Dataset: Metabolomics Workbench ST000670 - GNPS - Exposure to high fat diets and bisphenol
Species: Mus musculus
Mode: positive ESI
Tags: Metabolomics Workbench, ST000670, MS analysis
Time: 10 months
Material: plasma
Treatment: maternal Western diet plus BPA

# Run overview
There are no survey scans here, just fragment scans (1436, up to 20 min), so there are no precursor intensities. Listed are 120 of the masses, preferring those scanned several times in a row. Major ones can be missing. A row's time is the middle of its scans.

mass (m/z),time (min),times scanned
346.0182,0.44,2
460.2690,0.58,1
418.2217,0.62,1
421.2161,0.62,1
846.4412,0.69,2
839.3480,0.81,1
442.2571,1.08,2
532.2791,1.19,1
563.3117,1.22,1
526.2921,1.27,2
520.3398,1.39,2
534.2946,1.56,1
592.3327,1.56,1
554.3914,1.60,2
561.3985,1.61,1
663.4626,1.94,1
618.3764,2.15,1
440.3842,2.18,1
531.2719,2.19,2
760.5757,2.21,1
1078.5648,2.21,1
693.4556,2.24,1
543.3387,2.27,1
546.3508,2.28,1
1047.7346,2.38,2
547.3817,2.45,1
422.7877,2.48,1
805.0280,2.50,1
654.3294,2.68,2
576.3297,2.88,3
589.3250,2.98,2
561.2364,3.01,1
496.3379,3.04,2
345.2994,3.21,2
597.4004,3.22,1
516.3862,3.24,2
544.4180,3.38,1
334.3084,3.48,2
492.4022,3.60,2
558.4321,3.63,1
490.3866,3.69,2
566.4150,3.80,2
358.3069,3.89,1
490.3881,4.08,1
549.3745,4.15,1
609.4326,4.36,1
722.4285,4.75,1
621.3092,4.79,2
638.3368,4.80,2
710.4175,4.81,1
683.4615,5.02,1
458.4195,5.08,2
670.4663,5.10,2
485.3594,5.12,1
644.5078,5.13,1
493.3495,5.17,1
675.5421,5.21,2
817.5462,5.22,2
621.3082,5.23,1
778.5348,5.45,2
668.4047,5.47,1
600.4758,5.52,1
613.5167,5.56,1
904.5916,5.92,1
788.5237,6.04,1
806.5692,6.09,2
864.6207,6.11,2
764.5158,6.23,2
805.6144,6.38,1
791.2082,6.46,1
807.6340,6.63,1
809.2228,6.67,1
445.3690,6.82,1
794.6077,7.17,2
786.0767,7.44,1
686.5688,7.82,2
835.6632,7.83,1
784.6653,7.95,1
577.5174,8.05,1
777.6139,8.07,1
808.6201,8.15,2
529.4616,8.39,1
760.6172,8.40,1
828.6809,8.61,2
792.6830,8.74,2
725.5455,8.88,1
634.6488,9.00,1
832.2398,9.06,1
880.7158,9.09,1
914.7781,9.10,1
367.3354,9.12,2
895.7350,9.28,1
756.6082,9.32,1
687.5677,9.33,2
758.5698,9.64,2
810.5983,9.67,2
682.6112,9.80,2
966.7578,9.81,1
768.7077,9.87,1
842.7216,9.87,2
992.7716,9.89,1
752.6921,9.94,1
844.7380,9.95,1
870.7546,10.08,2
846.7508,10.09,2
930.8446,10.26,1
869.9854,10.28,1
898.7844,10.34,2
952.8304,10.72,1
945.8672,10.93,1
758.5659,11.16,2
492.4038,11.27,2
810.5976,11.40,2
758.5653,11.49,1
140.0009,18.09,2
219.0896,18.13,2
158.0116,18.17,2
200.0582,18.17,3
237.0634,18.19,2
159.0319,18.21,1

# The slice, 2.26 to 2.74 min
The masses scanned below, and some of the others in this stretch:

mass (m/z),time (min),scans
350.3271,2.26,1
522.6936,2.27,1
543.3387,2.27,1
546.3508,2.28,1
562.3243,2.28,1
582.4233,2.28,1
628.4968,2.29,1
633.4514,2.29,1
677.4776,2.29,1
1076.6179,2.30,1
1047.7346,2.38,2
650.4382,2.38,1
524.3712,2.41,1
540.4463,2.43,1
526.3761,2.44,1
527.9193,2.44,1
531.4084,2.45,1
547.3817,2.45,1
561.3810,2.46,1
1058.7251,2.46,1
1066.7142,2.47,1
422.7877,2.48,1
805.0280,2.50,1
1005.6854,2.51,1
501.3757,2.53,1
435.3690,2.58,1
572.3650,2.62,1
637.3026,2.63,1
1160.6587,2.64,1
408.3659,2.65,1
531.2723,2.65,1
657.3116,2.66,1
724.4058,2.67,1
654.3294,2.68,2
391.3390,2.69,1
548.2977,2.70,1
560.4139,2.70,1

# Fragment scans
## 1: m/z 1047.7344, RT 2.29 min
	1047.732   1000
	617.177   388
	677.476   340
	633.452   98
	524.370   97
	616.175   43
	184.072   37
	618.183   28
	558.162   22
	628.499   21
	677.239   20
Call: The ion is C52H109N2O14P2+. A better scan would help confirm this.

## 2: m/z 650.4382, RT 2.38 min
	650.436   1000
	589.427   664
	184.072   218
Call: Ion formula probably C33H65NO9P+. A better scan would help confirm this.

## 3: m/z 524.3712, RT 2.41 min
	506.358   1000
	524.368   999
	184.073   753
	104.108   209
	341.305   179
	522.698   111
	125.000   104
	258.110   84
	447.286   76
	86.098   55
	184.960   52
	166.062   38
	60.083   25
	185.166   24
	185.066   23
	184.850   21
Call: Lipid: LPC 18:0 (C26H54NO7P, [M+H]+). Branching and the place of the chain on the backbone are not determined.
Peak assignments:
  104.108 C5H14NO+
  125.000 C2H6O4P+
  184.073 C5H15NO4P+
  258.110 C8H21NO6P+
  341.305 C21H41O3+
  447.286 C23H44O6P+
  506.358 C26H53NO6P+
  524.368 C26H55NO7P+ (precursor)

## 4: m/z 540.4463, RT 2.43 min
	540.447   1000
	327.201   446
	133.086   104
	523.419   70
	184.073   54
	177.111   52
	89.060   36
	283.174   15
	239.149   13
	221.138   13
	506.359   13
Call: C28H62NO8+; most likely C28H58O8 as [M+NH4]+. No structure assigned. (p = 0.82).
Ranked candidates for C28H58O8 [M+NH4]+:
  CCCCCCCCCCCCCCOCCOCCOCCOCCOCCOCCOCCO 0.41
  CCCCCCCCCCCCC(C)OCCOCCOCCOCCOCCOCCOCCO (in silico) 0.06
  other 0.53
Peak assignments:
  327.201 C14H31O8+
  523.419 C28H59O8+
  540.447 C28H62NO8+ (precursor)

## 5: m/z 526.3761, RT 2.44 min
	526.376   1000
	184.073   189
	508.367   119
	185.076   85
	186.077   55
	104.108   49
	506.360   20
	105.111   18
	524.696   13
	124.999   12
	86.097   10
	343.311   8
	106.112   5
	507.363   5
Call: Mass differences fit H2O to 508.367. Small ions: 86.097 C5H12N+. No confident formula. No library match.

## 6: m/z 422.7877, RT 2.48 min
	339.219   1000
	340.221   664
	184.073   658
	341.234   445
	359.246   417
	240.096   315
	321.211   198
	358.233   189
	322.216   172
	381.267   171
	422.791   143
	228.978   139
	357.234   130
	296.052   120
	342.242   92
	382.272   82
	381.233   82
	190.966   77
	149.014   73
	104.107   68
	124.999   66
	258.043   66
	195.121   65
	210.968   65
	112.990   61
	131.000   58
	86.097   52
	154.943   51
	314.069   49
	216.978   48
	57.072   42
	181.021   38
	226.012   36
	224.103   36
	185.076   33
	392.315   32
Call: Small ions: 104.107 C5H14NO+, 86.097 C5H12N+. No confident formula. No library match.

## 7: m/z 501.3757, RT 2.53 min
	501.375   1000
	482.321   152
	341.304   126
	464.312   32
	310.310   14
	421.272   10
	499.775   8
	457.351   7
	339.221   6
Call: Ion formula probably C26H54NaO7+. A better scan would help confirm this.

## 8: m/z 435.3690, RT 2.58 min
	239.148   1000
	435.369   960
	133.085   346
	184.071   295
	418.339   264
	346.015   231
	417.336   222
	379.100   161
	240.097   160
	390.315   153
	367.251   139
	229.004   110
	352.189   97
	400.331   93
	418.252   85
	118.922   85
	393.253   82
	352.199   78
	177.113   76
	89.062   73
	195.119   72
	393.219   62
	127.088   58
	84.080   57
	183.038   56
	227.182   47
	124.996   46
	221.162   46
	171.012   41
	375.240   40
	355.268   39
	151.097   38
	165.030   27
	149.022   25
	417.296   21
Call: Ion formula probably C24H51O6+. A better scan would help confirm this.

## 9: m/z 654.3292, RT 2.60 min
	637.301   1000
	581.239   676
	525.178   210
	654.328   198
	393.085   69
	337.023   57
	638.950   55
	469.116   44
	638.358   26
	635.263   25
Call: Mass differences fit NH3 to 637.301. Formula candidates: C27H53NNaO15+, score 0.35; C40H45N3NaO4+, score 0.09. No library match.

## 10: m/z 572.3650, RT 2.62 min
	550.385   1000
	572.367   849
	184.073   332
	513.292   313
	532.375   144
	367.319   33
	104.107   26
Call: The ion is C28H56NNaO7P+.

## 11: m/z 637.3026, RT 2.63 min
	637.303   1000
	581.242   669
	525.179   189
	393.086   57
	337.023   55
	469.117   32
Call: Mass differences fit C4H8 to 581.242. Formula candidates: C33H49O10S+, score 0.35; C27H50NaO15+, score 0.22. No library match.

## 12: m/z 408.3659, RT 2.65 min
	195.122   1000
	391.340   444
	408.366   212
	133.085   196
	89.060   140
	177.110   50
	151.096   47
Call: Tentatively 2-[2-[2-(2-tetradecoxyethoxy)ethoxy]ethoxy]ethanol, CCCCCCCCCCCCCCOCCOCCOCCOCCO or a related isomer (C22H46O5, [M+NH4]+). (p = 0.51). Class: Organooxygen compounds.
Peak assignments:
  151.096 C6H15O4+
  195.122 C8H19O5+
  391.340 C22H47O5+
  408.366 C22H50NO5+ (precursor)

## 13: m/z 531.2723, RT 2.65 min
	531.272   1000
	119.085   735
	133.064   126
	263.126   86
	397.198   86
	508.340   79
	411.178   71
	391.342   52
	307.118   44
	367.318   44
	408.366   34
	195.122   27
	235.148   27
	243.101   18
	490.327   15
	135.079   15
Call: Ion formula probably C33H39O6+. Another ion of the same compound would help confirm this. (p = 0.72).
Peak assignments:
  119.085 C9H11+
  133.064 C9H9O+
  263.126 C15H19O4+
  307.118 C16H19O6+
  397.198 C24H29O5+
  411.178 C24H27O6+
  531.272 C33H39O6+ (precursor)

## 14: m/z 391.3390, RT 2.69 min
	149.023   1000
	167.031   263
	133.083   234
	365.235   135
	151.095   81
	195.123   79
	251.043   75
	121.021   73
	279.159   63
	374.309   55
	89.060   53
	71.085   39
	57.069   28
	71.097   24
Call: Comes out with scan 12, and the two masses fit one molecule, C22H46O5, as [M+NH4]+ there and [M+H]+ here. Without that clue: Small ions: 89.060 C4H9O2+. No confident formula. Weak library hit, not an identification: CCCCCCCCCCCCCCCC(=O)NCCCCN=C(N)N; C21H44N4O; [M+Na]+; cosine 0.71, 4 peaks.

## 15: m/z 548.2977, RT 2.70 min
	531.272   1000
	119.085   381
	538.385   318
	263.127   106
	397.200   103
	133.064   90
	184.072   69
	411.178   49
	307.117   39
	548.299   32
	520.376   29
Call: C33H42NO6+; most likely C33H38O6 as [M+NH4]+. No structure assigned. (p = 0.89).
Peak assignments:
  119.085 C9H11+
  133.064 C9H9O+
  263.127 C15H19O4+
  397.200 C24H29O5+
  411.178 C24H27O6+
  531.272 C33H39O6+
  548.299 C33H42NO6+ (precursor)

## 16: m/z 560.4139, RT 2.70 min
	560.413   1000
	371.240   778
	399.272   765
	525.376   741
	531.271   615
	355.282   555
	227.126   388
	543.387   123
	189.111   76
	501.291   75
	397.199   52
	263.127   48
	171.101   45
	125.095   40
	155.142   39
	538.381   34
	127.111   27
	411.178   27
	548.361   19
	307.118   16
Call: Ion formula probably C30H58NO8+.
Peak assignments:
  125.095 C8H13O+
  171.101 C9H15O3+
  189.111 C9H17O4+
  227.126 C12H19O4+
  263.127 C15H19O4+
  355.282 C21H39O4+
  371.240 C20H35O6+
  399.272 C22H39O6+
  525.376 C30H53O7+
  543.387 C30H55O8+
  560.413 C30H58NO8+ (precursor)

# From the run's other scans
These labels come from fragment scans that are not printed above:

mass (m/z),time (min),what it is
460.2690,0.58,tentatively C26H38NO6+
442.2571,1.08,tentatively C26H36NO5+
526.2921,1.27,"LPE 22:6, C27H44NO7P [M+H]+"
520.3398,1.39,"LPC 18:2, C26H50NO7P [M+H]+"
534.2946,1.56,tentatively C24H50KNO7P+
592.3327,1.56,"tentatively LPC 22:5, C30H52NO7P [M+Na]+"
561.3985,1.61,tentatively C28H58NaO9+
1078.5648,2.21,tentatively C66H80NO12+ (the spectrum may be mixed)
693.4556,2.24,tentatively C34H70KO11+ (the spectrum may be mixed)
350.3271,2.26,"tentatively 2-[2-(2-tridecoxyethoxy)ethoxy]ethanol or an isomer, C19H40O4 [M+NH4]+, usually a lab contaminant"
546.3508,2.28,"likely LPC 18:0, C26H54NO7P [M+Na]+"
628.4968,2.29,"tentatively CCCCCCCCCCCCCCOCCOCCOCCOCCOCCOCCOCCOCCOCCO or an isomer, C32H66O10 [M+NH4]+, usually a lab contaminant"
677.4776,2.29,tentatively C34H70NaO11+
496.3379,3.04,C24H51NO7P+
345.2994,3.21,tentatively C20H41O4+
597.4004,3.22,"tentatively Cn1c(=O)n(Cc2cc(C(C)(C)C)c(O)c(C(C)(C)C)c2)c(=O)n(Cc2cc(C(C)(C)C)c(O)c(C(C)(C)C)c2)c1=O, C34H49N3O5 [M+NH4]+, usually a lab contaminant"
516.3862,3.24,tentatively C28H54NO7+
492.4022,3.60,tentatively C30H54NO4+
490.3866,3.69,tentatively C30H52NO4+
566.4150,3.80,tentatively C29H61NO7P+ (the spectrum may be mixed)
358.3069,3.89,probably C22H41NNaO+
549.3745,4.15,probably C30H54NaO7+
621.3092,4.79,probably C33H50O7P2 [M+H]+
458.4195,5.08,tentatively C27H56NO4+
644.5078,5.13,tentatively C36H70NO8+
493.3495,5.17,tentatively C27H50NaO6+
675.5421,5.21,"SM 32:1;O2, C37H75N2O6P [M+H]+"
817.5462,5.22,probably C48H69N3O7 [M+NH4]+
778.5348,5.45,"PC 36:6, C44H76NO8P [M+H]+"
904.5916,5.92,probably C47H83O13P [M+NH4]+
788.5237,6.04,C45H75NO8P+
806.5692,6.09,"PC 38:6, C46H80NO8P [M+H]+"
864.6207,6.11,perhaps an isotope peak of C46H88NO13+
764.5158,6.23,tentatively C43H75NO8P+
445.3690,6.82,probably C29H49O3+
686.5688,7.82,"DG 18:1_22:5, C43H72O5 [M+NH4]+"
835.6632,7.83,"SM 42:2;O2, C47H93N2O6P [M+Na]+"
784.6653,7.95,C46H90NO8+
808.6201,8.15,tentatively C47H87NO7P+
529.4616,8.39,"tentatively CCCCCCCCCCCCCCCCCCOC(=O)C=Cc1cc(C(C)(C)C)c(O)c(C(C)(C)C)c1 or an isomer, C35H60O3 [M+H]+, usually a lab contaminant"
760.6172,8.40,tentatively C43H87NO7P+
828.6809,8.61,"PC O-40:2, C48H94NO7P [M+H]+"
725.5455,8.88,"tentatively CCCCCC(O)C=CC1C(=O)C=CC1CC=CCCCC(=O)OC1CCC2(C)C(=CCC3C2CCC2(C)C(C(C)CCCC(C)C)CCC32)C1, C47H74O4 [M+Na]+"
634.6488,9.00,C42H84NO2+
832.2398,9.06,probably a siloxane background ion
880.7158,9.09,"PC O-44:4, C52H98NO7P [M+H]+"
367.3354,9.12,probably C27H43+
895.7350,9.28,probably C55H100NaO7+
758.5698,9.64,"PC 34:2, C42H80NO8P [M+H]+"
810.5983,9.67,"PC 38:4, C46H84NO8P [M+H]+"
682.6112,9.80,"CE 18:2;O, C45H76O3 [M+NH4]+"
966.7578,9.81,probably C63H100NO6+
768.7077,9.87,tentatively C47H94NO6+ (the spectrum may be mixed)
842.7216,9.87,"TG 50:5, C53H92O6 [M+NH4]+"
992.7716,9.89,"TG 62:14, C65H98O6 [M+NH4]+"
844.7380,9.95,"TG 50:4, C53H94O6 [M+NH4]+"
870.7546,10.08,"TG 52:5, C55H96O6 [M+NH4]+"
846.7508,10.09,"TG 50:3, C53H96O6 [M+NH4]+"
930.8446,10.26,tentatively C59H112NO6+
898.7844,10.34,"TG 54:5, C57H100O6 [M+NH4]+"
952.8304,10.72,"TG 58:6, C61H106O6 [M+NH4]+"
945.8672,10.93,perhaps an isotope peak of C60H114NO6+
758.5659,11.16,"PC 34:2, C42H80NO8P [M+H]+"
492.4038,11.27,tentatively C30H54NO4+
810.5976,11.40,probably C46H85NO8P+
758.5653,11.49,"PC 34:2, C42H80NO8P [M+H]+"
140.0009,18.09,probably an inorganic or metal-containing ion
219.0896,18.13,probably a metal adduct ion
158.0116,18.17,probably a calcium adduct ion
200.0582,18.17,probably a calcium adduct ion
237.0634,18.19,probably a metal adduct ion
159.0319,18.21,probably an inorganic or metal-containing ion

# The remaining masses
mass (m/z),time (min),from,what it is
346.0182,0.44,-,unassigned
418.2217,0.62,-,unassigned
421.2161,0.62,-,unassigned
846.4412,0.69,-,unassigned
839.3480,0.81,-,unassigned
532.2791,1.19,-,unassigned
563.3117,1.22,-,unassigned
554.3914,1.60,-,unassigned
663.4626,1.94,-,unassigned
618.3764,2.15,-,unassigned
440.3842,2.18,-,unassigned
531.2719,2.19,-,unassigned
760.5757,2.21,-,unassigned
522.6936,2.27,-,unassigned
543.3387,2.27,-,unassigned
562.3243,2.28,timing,probably [M+K]+ of the molecule that gives 546.3508 (likely LPC 18:0)
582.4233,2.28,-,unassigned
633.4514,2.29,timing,"probably [M+Na]+ of the molecule that gives 628.4968 (tentatively CCCCCCCCCCCCCCOCCOCCOCCOCCOCCOCCOCCOCCOCCO or an isomer), usually a lab contaminant"
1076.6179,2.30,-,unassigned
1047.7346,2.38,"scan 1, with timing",probably [2M+H]+ of the molecule that gives 524.3712 (LPC 18:0)
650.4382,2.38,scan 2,tentatively C33H65NO9P+
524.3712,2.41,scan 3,"LPC 18:0, C26H54NO7P [M+H]+"
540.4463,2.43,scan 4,probably C28H58O8 [M+NH4]+
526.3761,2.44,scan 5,unassigned
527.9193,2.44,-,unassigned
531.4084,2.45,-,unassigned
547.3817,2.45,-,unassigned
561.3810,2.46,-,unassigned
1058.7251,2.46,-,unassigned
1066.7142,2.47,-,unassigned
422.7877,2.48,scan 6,unassigned
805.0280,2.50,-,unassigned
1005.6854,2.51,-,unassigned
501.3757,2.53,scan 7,tentatively C26H54NaO7+
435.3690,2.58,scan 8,tentatively C24H51O6+
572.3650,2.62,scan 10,probably C28H56NNaO7P+
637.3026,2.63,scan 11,unassigned
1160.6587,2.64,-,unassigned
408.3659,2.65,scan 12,"tentatively 2-[2-[2-(2-tetradecoxyethoxy)ethoxy]ethoxy]ethanol or an isomer, C22H46O5 [M+NH4]+, usually a lab contaminant"
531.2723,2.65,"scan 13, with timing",probably [M+H]+ of the molecule that gives 548.2977 (C33H38O6)
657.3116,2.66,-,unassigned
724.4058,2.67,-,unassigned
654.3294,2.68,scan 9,unassigned
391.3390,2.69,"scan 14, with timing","probably [M+H]+ of the molecule that gives 408.3659 (C22H46O5), usually a lab contaminant"
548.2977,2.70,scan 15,probably C33H38O6 [M+NH4]+
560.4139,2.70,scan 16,tentatively C30H58NO8+
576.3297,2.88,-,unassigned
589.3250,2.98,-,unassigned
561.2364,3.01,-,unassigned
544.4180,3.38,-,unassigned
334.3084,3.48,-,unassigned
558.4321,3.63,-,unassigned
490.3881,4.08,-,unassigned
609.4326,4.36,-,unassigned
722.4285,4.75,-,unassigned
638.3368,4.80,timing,probably [M+NH4]+ of the molecule that gives 621.3092 (C33H50O7P2)
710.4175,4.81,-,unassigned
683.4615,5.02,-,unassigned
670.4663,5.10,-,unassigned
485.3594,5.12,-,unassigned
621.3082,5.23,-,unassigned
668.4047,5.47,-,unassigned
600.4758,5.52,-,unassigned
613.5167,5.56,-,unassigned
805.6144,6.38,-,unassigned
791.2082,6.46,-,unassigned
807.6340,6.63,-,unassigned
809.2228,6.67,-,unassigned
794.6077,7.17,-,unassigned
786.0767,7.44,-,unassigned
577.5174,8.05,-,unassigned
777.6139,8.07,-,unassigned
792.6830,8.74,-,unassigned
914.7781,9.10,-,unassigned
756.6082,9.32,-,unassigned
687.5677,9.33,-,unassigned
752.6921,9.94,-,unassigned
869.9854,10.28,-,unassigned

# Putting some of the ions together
- At 2.28 min, 2 masses probably come from one molecule, likely LPC 18:0 (C26H54NO7P): 546.3508 [M+Na]+ and 562.3243 [M+K]+.
- At 2.29 min, 2 masses probably come from one molecule, tentatively CCCCCCCCCCCCCCOCCOCCOCCOCCOCCOCCOCCOCCOCCO or an isomer (C32H66O10), usually a lab contaminant: 628.4968 [M+NH4]+ and 633.4514 [M+Na]+.
- At 2.41 min, 2 masses probably come from one molecule, LPC 18:0 (C26H54NO7P): 524.3712 [M+H]+ and 1047.7346 [2M+H]+.
- At 2.65 min, 2 masses probably come from one molecule, tentatively 2-[2-[2-(2-tetradecoxyethoxy)ethoxy]ethoxy]ethanol or an isomer (C22H46O5), usually a lab contaminant: 408.3659 [M+NH4]+ and 391.3390 [M+H]+.
- At 2.70 min, 2 masses probably come from one molecule, C33H38O6: 548.2977 [M+NH4]+ and 531.2723 [M+H]+.
- At 4.79 min, 2 masses probably come from one molecule, C33H50O7P2: 621.3092 [M+H]+ and 638.3368 [M+NH4]+.